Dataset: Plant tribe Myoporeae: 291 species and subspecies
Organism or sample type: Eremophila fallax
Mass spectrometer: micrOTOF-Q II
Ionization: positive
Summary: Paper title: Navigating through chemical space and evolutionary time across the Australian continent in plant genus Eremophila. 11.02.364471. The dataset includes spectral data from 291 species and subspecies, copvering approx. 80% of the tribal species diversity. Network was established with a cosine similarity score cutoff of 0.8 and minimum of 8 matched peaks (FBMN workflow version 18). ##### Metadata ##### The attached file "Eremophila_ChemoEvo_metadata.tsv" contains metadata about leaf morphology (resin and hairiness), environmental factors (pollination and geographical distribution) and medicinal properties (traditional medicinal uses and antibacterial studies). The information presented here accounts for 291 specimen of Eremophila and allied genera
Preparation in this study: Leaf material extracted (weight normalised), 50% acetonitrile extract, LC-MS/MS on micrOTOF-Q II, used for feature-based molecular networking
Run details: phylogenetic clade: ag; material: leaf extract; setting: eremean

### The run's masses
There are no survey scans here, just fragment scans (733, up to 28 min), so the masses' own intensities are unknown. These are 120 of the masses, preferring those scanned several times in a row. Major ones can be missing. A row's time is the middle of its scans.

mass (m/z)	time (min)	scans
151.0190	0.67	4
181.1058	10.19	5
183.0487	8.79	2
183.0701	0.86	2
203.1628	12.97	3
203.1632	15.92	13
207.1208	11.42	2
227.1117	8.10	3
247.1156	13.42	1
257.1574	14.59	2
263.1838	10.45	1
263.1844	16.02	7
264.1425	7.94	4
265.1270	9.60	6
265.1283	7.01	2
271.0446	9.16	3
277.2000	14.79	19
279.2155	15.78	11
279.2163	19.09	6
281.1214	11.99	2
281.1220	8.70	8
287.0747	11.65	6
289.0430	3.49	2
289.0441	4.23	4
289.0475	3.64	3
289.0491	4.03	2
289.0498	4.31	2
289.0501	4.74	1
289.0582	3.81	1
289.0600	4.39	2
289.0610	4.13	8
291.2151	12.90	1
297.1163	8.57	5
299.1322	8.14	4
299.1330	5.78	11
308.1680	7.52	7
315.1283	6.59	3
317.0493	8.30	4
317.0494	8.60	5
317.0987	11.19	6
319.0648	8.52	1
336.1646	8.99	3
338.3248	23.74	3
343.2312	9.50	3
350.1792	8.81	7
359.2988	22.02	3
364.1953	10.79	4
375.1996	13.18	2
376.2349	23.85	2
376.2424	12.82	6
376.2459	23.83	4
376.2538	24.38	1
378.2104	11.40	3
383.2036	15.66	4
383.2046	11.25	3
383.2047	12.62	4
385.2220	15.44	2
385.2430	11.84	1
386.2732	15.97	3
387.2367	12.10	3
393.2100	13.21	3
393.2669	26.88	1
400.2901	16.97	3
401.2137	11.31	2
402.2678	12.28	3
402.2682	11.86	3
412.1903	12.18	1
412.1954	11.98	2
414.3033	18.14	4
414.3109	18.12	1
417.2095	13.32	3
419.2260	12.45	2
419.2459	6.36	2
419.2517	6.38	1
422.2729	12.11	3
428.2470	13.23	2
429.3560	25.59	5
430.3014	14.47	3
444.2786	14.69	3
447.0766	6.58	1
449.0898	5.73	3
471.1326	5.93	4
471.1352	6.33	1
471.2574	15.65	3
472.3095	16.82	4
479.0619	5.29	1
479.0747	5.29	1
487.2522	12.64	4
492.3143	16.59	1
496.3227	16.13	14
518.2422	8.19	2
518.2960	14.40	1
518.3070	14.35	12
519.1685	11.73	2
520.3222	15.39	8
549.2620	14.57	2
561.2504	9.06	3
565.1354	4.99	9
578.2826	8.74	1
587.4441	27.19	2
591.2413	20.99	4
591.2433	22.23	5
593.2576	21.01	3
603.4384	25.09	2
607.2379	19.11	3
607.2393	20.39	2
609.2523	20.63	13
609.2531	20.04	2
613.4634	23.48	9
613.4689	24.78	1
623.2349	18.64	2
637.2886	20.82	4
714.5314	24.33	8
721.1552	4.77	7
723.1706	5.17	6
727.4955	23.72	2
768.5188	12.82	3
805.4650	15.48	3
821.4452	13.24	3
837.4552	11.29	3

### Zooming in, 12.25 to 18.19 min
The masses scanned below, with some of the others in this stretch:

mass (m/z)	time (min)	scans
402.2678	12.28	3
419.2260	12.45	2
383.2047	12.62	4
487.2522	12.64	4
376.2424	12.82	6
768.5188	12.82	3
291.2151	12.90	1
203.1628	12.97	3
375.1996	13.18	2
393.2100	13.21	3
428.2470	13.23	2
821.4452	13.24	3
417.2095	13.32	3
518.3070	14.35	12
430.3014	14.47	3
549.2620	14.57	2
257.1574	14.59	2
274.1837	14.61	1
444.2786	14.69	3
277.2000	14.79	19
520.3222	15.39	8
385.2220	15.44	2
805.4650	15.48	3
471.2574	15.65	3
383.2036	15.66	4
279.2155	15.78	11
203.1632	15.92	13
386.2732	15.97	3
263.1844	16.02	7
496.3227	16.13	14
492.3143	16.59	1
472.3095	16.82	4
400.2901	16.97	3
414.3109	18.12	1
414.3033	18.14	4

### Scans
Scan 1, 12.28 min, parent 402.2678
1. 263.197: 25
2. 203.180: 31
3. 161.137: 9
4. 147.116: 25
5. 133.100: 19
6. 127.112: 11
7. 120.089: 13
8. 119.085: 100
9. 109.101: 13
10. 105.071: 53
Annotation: Ion formula probably C24H36NO4+. Estimated probability 0.58.

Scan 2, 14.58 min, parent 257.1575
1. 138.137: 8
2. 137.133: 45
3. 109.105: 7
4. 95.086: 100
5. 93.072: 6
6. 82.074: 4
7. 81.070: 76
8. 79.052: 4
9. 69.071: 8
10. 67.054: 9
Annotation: Ion formula probably C14H25O2S+. Another ion of the same compound would help confirm this. Estimated probability 0.52.

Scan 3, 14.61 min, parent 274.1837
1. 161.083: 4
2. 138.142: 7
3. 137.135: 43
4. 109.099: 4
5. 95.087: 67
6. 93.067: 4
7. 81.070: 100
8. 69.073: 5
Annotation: Assigned ions: 95.087 C7H11+, 81.070 C6H9+. Ion formula probably C14H28NO2S+. Estimated probability 0.80.

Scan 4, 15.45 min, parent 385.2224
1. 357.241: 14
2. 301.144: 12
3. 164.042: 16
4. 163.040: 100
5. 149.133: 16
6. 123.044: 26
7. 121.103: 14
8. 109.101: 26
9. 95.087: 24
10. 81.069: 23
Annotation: Ion formula probably C20H33O7+. Estimated probability 0.60.

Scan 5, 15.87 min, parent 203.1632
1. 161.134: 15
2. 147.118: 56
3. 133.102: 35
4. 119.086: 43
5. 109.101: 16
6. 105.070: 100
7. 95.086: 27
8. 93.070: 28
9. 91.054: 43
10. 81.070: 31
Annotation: The ion is C11H23O3+. Estimated probability 0.97.

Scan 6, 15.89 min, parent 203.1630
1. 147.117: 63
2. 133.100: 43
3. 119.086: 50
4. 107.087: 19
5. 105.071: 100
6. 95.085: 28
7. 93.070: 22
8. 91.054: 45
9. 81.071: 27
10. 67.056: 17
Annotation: The ion is C11H23O3+. Estimated probability 0.97.

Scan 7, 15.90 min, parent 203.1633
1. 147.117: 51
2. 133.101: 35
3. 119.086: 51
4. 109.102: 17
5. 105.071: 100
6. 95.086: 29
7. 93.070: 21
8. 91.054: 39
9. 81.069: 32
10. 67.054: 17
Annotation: The ion is C11H23O3+. Estimated probability 0.97.

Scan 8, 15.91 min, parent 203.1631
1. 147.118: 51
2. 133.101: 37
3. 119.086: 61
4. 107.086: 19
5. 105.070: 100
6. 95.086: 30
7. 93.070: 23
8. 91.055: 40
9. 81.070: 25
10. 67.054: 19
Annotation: The ion is C11H23O3+. Estimated probability 0.97.

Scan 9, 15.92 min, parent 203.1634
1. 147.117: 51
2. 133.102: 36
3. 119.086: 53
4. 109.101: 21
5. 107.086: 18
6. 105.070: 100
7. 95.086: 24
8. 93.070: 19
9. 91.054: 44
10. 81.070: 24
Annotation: Fragment formulas: 133.102 C10H13+, 119.086 C9H11+, 105.070 C8H9+, 95.086 C7H11+, 91.054 C7H7+, 81.070 C6H9+. The ion is C11H23O3+. Estimated probability 0.97.

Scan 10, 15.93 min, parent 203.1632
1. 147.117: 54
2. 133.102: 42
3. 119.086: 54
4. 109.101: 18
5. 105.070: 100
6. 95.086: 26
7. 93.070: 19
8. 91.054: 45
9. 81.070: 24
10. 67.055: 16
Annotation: The ion is C11H23O3+. Estimated probability 0.97.

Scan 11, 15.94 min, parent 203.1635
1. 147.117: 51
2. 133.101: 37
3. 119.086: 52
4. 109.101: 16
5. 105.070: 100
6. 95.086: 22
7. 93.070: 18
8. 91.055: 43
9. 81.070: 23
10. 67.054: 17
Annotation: Assigned ions: 133.101 C10H13+, 119.086 C9H11+, 105.070 C8H9+, 91.055 C7H7+. The ion is C11H23O3+. Estimated probability 0.97.

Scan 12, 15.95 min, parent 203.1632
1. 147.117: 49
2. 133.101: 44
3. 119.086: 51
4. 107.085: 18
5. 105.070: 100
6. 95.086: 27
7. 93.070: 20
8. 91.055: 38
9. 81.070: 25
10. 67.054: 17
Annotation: Peaks explained: 133.101 C10H13+, 119.086 C9H11+, 105.070 C8H9+. The ion is C11H23O3+. Estimated probability 0.97.

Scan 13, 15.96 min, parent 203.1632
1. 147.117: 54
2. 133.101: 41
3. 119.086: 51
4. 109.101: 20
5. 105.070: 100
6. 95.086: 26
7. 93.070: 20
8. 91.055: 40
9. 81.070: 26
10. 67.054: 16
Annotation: Fragment formulas: 133.101 C10H13+, 119.086 C9H11+, 105.070 C8H9+, 91.055 C7H7+. The ion is C11H23O3+. Estimated probability 0.97.

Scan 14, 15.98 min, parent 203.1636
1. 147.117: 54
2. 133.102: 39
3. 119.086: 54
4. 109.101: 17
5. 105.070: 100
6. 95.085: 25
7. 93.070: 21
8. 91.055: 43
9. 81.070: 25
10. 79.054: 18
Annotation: Fragment formulas: 133.102 C10H13+, 119.086 C9H11+, 105.070 C8H9+, 95.085 C7H11+, 91.055 C7H7+, 81.070 C6H9+. The ion is C11H23O3+. Estimated probability 0.97.

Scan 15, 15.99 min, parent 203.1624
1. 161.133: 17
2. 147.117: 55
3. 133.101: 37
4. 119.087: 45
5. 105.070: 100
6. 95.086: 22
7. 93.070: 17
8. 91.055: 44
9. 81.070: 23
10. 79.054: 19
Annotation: The ion is C11H23O3+. Estimated probability 0.97.

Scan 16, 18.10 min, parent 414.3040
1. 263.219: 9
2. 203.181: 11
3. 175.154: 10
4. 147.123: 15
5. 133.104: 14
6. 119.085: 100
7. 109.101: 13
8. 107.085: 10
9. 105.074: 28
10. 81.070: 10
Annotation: Fragment formulas: 203.181 C15H23+, 119.085 C9H11+, 109.101 C8H13+, 107.085 C8H11+, 81.070 C6H9+. The ion is C26H40NO3+. Estimated probability 0.93.

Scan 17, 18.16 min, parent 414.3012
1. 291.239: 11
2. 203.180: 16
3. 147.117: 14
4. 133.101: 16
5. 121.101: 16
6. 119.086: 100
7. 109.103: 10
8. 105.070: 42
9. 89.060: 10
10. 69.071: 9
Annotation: The ion is C26H40NO3+. Estimated probability 0.90.

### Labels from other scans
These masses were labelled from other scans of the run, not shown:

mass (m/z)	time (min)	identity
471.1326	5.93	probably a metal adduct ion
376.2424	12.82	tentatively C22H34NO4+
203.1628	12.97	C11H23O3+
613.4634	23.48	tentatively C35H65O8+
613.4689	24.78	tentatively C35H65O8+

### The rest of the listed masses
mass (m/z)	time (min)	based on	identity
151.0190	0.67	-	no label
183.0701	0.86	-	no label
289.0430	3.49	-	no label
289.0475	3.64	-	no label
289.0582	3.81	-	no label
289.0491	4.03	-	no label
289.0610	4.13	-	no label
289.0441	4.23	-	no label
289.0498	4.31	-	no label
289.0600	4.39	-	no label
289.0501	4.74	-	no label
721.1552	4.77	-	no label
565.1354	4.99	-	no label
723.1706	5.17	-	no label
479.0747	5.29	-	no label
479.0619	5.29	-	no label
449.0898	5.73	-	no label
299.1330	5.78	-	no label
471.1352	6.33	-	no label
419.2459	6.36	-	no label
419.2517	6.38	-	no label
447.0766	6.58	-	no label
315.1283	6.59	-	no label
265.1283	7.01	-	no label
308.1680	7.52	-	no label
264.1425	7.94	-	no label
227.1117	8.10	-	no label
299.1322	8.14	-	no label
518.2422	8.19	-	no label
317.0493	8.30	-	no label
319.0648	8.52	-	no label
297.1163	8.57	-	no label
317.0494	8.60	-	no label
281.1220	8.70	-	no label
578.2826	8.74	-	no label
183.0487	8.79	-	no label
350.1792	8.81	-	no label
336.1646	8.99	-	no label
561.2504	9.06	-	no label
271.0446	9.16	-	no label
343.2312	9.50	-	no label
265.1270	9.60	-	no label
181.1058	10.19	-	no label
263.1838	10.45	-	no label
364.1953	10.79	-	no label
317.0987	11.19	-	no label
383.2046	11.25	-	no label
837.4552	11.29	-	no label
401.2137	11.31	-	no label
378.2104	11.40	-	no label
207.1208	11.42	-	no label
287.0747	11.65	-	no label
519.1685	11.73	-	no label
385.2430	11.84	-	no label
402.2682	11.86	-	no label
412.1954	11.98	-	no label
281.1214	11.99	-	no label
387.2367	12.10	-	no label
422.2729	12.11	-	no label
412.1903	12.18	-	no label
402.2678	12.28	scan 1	tentatively C24H36NO4+
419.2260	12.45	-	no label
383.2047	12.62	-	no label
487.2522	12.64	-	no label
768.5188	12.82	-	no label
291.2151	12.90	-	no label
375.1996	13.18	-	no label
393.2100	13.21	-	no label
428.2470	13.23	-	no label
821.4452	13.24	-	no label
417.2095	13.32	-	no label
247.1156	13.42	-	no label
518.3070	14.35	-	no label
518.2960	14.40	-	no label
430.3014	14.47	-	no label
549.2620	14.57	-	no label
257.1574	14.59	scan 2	tentatively C14H25O2S+
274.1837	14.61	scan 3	tentatively C14H28NO2S+
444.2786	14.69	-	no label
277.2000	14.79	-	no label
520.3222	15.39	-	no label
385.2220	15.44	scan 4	tentatively C20H33O7+
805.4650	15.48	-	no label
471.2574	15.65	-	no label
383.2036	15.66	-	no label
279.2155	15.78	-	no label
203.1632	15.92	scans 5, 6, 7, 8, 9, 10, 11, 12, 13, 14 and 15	C11H23O3+
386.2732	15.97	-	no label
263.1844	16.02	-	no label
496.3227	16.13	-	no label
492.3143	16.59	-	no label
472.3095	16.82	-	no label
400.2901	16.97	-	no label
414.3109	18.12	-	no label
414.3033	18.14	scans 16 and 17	C26H40NO3+
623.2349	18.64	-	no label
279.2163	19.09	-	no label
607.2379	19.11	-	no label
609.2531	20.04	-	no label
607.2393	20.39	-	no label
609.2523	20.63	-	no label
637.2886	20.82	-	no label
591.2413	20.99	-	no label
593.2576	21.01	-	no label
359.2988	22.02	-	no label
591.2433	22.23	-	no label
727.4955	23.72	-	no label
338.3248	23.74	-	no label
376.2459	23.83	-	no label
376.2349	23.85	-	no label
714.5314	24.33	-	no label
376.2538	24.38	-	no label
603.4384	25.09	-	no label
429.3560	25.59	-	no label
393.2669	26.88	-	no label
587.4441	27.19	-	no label